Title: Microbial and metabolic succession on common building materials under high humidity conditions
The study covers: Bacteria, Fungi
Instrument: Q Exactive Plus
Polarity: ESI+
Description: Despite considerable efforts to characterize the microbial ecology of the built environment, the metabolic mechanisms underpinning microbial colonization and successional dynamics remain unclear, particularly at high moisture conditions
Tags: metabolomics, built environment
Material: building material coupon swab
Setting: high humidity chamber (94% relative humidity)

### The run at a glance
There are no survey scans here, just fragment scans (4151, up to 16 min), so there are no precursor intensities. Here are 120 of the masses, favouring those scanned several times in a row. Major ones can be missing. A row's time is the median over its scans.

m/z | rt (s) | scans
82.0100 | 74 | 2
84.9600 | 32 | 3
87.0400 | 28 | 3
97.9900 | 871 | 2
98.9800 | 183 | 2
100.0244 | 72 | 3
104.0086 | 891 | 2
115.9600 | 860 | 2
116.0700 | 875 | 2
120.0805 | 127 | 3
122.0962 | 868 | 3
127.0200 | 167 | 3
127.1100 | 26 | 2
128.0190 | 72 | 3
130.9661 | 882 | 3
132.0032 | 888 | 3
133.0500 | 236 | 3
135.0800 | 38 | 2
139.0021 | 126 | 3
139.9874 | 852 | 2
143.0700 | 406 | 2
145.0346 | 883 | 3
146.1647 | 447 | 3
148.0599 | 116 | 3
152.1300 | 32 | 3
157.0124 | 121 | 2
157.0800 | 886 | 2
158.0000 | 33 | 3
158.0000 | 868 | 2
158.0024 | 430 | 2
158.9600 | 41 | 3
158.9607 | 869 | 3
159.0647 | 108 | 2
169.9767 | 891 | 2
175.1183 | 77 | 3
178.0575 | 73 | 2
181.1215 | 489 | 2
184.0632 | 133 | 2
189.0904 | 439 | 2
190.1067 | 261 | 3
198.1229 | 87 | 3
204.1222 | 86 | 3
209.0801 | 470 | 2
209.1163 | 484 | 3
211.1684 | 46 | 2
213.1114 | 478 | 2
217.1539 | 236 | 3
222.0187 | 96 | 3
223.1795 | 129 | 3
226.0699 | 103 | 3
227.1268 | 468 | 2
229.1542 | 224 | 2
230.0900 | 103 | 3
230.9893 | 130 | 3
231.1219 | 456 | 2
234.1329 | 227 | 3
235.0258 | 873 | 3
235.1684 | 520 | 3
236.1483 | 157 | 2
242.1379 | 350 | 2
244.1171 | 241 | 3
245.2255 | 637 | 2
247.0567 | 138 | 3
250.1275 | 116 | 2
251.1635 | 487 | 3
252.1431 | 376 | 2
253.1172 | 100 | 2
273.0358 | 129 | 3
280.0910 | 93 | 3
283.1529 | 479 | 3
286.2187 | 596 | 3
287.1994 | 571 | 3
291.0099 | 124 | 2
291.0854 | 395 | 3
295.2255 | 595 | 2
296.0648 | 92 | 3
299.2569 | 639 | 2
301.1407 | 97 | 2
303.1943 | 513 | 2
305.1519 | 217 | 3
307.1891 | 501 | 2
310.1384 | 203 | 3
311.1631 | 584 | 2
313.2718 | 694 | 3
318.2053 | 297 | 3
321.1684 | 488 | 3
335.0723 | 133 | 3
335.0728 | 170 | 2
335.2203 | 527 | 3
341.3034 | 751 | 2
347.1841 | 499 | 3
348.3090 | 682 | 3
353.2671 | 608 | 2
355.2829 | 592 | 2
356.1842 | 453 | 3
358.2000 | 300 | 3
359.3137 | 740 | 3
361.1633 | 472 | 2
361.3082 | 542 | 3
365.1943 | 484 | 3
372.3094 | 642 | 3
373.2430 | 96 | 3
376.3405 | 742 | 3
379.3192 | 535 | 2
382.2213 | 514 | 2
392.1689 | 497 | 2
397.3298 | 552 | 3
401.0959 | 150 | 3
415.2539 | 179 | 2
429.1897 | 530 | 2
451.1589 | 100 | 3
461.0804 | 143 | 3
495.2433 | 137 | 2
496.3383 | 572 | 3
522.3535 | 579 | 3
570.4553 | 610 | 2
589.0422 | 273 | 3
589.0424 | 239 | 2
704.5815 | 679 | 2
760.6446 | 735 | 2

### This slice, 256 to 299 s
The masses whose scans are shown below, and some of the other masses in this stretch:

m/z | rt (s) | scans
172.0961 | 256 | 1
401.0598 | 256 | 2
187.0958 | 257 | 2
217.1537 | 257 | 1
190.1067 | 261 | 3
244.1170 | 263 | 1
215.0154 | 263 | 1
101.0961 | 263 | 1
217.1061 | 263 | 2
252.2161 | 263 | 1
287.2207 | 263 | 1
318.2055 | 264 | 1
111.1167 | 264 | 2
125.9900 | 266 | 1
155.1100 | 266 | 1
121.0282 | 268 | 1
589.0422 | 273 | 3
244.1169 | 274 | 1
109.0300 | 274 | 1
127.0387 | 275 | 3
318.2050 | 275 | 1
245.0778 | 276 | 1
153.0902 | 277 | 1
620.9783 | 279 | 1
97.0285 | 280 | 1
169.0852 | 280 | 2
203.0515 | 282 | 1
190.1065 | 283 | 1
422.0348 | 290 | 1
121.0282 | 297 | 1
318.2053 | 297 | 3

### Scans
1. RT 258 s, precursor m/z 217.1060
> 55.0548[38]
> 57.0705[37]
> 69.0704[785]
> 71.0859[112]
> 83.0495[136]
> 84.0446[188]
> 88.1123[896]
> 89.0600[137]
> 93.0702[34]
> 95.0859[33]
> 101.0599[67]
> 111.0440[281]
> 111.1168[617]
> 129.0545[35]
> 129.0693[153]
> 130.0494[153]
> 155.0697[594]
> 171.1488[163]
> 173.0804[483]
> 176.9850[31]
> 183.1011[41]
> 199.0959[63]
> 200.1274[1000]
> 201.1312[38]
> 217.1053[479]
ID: Likely formula C10H16O5 ([M+H]+, ion C10H17O5+). A better scan would help confirm this. (p = 0.82).
Candidates, with the chance of each: Lactone G (AA-DEG), O=C1CCCCC(=O)OCCOCCO1 as [M+H]+ (0.26); bis(2-hydroxyethyl) hexanedioate, O=C(CCCCC(=O)OCCO)OCCO as [M+H-H2O]+ (0.08); 6-[2-(2-hydroxyethoxy)ethoxy]-6-oxohexanoic acid, O=C(O)CCCCC(=O)OCCOCCO as [M+H-H2O]+ (0.03); other (0.63)
Annotated peaks: 69.0704 C5H9+; 71.0859 C5H11+; 83.0495 C5H7O+; 89.0600 C4H9O2+; 101.0599 C5H9O2+; 111.0440 C6H7O2+; 111.1168 C8H15+; 155.0697 C8H11O3+ (C2H6O2 lost); 173.0804 C8H13O4+ (C2H4O lost); 199.0959 C10H15O4+ (H2O lost); 217.1053 C10H17O5+ precursor

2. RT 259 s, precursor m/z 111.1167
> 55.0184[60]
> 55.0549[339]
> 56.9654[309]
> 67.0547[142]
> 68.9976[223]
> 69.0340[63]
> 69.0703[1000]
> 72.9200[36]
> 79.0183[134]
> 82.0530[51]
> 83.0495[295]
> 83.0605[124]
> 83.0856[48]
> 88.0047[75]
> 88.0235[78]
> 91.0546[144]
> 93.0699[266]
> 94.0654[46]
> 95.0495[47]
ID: Tentative composition C8H15+. May be an in-source fragment.

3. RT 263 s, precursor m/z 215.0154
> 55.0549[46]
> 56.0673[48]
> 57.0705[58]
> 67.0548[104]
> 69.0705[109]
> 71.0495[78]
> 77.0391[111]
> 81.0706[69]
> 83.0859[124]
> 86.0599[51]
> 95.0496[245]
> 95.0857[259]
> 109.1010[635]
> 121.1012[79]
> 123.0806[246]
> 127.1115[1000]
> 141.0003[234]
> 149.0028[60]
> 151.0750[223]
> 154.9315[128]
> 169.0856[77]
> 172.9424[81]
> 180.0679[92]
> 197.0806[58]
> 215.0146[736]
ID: By mass alone: 77.0391 C6H5+.

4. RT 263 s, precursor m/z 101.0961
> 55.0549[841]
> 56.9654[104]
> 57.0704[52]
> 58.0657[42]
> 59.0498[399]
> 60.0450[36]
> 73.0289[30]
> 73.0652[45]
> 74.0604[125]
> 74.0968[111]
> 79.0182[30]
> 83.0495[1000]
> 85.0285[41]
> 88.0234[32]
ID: Composition C6H13O+; not identified further. A better scan would help confirm this.

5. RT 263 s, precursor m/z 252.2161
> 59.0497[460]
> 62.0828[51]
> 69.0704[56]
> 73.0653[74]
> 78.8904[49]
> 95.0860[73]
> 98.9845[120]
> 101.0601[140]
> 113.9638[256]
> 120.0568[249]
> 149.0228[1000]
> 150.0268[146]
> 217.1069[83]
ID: Not annotated.

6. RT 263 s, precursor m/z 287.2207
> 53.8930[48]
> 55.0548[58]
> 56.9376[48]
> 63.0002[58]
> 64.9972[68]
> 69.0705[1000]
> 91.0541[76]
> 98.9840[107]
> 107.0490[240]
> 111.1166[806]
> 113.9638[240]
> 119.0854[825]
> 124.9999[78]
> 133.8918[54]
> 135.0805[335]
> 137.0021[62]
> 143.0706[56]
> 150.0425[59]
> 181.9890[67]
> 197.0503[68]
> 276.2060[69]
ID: [M+H]+ of C16H30O4, probably 2,2,4-Trimethyl-1,3-pentadienol diisobutyrate, CC(C)C(=O)OCC(C)(C)C(OC(=O)C(C)C)C(C)C. (p = 0.78).
Candidates for C16H30O4 [M+H]+, with the chance of each: 2,2,4-Trimethyl-1,3-pentadienol diisobutyrate, CC(C)C(=O)OCC(C)(C)C(OC(=O)C(C)C)C(C)C (0.78); other (0.22)
Annotated peaks: 55.0548 C4H7+; 69.0705 C5H9+; 91.0541 C7H7+; 107.0490 C7H7O+; 111.1166 C8H15+; 119.0854 C9H11+; 135.0805 C9H11O+; 143.0706 C7H11O3+

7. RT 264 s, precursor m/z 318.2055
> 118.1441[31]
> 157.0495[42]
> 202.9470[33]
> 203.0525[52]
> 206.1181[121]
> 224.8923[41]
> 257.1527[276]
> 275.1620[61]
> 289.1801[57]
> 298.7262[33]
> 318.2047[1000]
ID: Tentative formulas, best first: C19H28NO3+, score 0.64. If right, neutral C19H27NO3, [M+H]+. Under C19H28NO3+: fragments: 289.1801 C18H25O3+, 257.1527 C17H21O2+, 206.1181 C12H16NO2+.

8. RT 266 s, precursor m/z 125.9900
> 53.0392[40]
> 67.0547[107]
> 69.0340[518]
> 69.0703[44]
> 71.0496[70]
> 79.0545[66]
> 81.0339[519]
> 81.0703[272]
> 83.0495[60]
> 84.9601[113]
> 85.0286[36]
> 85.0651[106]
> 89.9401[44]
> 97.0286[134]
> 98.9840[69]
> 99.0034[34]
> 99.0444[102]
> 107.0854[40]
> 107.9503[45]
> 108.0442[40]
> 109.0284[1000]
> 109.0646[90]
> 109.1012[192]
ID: No annotation.

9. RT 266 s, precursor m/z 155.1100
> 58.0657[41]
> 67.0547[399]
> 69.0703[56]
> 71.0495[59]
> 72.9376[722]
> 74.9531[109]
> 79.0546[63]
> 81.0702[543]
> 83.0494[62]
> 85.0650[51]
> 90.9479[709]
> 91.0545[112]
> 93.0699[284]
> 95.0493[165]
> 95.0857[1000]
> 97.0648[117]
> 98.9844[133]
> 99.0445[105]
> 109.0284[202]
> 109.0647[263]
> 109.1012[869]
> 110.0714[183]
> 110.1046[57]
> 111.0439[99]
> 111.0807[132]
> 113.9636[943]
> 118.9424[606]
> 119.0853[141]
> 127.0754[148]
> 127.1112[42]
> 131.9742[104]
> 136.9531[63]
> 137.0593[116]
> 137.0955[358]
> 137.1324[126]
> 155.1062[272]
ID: No annotation.

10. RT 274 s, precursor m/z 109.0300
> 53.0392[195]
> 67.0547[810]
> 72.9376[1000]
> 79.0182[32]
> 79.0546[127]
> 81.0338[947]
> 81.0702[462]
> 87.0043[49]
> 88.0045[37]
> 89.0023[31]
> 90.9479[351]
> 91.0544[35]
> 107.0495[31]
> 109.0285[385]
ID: Likely formula C6H4O2 ([M+H]+, ion C6H5O2+).

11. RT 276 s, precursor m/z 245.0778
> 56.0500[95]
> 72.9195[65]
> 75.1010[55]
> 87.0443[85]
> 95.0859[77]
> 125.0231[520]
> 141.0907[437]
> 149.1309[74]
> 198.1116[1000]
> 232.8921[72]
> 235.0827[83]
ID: Tentative composition C12H14NaO4+. Some main peaks are unassigned, so the spectrum may be mixed.

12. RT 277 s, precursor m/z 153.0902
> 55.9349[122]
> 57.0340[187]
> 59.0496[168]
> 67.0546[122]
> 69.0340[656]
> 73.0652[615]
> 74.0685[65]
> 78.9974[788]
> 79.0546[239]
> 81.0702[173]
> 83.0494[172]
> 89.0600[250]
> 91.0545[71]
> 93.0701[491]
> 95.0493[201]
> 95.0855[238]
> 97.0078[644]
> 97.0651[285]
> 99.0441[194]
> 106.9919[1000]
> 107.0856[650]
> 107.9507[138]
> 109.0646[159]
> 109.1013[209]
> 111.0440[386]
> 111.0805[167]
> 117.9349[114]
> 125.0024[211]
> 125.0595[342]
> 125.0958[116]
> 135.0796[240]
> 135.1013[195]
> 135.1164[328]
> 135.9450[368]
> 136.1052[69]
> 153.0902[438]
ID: Composition C9H13O2+; not identified further. (p = 0.99).
Annotated peaks: 57.0340 C3H5O+ (C6H8O lost); 59.0496 C3H7O+ (C6H6O lost); 67.0546 C5H7+ (C4H6O2 lost); 69.0340 C4H5O+ (C5H8O lost); 73.0652 C4H9O+ (C5H4O lost); 79.0546 C6H7+ (C3H6O2 lost); 81.0702 C6H9+ (C3H4O2 lost); 83.0494 C5H7O+ (C4H6O lost); 91.0545 C7H7+ (C2H6O2 lost); 93.0701 C7H9+ (C2H4O2 lost); 95.0493 C6H7O+ (C3H6O lost); 95.0855 C7H11+ (C2H2O2 lost); 97.0651 C6H9O+ (C3H4O lost); 99.0441 C5H7O2+ (C4H6 lost); 107.0856 C8H11+ (CH2O2 lost); 109.0646 C7H9O+ (C2H4O lost); 109.1013 C8H13+ (CO2 lost); 111.0440 C6H7O2+ (C3H6 lost); 111.0805 C7H11O+ (C2H2O lost); 125.0595 C7H9O2+ (C2H4 lost); 125.0958 C8H13O+ (CO lost); 135.0796 C9H11O+ (H2O lost); 153.0902 C9H13O2+ precursor

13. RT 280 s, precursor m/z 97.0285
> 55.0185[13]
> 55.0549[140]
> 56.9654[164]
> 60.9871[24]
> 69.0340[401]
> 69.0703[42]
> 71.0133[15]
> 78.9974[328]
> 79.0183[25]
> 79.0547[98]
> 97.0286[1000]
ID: Tentative composition C5H5O2+.

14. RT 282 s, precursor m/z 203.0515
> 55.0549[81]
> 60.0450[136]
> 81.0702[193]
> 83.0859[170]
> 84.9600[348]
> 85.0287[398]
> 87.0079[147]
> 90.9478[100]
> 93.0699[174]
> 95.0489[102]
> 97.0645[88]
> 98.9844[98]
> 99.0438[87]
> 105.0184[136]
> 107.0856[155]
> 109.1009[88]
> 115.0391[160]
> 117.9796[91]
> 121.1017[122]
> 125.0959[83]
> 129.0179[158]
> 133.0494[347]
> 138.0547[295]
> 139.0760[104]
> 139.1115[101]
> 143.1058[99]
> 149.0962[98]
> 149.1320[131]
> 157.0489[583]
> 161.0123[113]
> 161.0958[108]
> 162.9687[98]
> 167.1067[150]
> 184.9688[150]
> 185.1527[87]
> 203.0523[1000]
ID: Tentative composition C6H12NaO6+. This spectrum alone may not be enough to confirm it.

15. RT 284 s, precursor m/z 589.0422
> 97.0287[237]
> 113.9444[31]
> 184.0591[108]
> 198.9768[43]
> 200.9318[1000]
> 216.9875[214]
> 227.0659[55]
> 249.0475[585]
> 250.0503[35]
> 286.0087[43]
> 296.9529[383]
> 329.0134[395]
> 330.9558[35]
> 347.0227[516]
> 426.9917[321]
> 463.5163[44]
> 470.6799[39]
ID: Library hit: Uridine diphosphate glucose; C15H24N2O17P2; [M+Na]+; O=c1nc(O)ccn1C1OC(COP(=O)(O)OP(=O)(O)OC2OC(CO)C(O)C(O)C2O)C(O)C1O. No standard was run, so an isomer is possible.
Annotated peaks: 97.0287 C5H5O2+; 198.9768 C5H5NaO5P+; 216.9875 C5H7NaO6P+; 227.0659 C9H11N2O5+; 426.9917 C9H14N2NaO12P2+

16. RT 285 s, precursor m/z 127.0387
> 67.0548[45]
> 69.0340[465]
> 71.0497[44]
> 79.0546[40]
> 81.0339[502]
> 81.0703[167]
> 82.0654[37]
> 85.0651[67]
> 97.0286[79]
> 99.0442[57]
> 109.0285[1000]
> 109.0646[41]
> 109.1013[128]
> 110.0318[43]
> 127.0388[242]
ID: Level 3: related to the [M+H-H2O]+ ion of 3,4-dihydroxyphenylglycol, OCC(O)c1ccc(O)c(O)c1, with -C2H2 (-26.0157 Da). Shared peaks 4, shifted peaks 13. That gives C6H7O3+. The formula is firmer than the structure.
Annotated peaks: 69.0340 C4H5O+ (C2H2O2 lost); 71.0497 C4H7O+ (C2O2 lost); 81.0339 C5H5O+ (CH2O2 lost); 97.0286 C5H5O2+ (CH2O lost); 99.0442 C5H7O2+ (CO lost); 109.0285 C6H5O2+ (H2O lost); 127.0388 C6H7O3+ precursor

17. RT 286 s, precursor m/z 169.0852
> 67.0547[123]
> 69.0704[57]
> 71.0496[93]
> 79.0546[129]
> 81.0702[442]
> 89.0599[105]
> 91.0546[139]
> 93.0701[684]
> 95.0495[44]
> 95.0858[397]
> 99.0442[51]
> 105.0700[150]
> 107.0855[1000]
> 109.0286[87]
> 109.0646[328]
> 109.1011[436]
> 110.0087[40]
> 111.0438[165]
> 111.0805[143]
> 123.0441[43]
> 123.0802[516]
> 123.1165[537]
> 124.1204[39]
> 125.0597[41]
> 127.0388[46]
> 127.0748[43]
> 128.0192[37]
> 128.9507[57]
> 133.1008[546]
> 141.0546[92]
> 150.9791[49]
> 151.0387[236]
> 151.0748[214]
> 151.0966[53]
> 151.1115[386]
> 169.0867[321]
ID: Likely formula C9H12O3 ([M+H]+, ion C9H13O3+). (p = 0.75).
Annotated peaks: 67.0547 C5H7+; 69.0704 C5H9+; 71.0496 C4H7O+ (C5H6O2 lost); 79.0546 C6H7+ (C3H6O3 lost); 81.0702 C6H9+ (C3H4O3 lost); 89.0599 C4H9O2+ (C5H4O lost); 91.0546 C7H7+ (C2H6O3 lost); 93.0701 C7H9+ (C2H4O3 lost); 95.0495 C6H7O+ (C3H6O2 lost); 95.0858 C7H11+ (C2H2O3 lost); 99.0442 C5H7O2+ (C4H6O lost); 105.0700 C8H9+ (CH2O2 + H2O lost); 107.0855 C8H11+ (CH2O3 lost); 109.0286 C6H5O2+ (C3H8O lost); 109.0646 C7H9O+ (C2H4O2 lost); 111.0438 C6H7O2+ (C3H6O lost); 111.0805 C7H11O+ (C2H2O2 lost); 123.0441 C7H7O2+ (C2H6O lost); 123.0802 C8H11O+ (CH2O2 lost); 125.0597 C7H9O2+ (C2H4O lost); 127.0388 C6H7O3+ (C3H6 lost); 127.0748 C7H11O2+ (C2H2O lost); 141.0546 C7H9O3+ (C2H4 lost); 151.0748 C9H11O2+ (H2O lost); 169.0867 C9H13O3+ precursor

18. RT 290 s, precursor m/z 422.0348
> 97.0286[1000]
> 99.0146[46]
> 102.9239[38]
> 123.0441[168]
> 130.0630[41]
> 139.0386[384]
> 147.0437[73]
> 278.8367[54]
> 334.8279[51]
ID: Tentatively Uridine 5'-diphosphate, O=c1ccn(C2OC(COP(=O)(O)OP(=O)(O)O)C(O)C2O)c(=O)[nH]1 (C9H14N2O12P2, [M+NH4]+). (p = 0.61).
Annotated peaks: 97.0286 C5H5O2+; 123.0441 C7H7O2+; 139.0386 C7H7O3+

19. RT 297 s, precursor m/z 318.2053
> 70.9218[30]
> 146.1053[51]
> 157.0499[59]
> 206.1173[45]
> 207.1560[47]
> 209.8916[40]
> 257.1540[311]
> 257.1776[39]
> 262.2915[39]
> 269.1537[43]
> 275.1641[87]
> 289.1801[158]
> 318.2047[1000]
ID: Composition C19H28NO3+; not identified further. (p = 0.99).
Annotated peaks: 206.1173 C12H16NO2+; 257.1540 C17H21O2+ (C2H7NO lost); 257.1776 C17H23NO+•; 269.1537 C18H21O2+; 275.1641 C17H23O3+ (C2H5N lost); 289.1801 C18H25O3+ (CH3N lost); 318.2047 C19H28NO3+ precursor

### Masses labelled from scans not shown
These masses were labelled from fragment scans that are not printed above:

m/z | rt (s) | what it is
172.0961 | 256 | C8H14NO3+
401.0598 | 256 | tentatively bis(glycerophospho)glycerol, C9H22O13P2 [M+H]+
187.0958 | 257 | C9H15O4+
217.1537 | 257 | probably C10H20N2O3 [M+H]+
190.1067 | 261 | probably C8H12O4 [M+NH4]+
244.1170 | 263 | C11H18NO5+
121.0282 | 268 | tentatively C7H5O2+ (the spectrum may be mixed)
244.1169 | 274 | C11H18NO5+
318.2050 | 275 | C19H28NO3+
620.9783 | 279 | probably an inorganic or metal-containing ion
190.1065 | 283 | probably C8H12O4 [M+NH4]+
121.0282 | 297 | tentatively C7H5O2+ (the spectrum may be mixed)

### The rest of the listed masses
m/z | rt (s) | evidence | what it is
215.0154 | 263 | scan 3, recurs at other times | not assigned (perhaps background, or a peak's tail)
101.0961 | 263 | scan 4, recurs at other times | probably C6H13O+ (perhaps background, or a peak's tail)
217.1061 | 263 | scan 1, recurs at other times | probably C10H16O5 [M+H]+ (perhaps background, or a peak's tail)
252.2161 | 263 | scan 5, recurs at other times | not assigned (perhaps background, or a peak's tail)
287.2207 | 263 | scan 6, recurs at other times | likely 2,2,4-Trimethyl-1,3-pentadienol diisobutyrate, C16H30O4 [M+H]+, usually a lab contaminant (perhaps background, or a peak's tail)
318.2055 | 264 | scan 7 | not assigned
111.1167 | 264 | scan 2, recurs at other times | tentatively C8H15+ (perhaps background, or a peak's tail)
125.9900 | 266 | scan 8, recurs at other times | not assigned (perhaps background, or a peak's tail)
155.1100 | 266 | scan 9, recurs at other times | not assigned (perhaps background, or a peak's tail)
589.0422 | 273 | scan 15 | putatively Uridine diphosphate glucose or an isomer, C15H24N2O17P2 [M+Na]+
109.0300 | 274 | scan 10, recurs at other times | probably C6H4O2 [M+H]+ (perhaps background, or a peak's tail)
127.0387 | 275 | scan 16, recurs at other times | C6H7O3+ (perhaps background, or a peak's tail)
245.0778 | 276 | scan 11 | tentatively C12H14NaO4+ (the spectrum may be mixed)
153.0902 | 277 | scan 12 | C9H13O2+
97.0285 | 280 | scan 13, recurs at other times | tentatively C5H5O2+ (perhaps background, or a peak's tail)
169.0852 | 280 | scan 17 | probably C9H12O3 [M+H]+
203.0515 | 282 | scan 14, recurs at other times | tentatively C6H12NaO6+ (perhaps background, or a peak's tail)
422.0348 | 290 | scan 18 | tentatively Uridine 5'-diphosphate, C9H14N2O12P2 [M+NH4]+
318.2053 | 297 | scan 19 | C19H28NO3+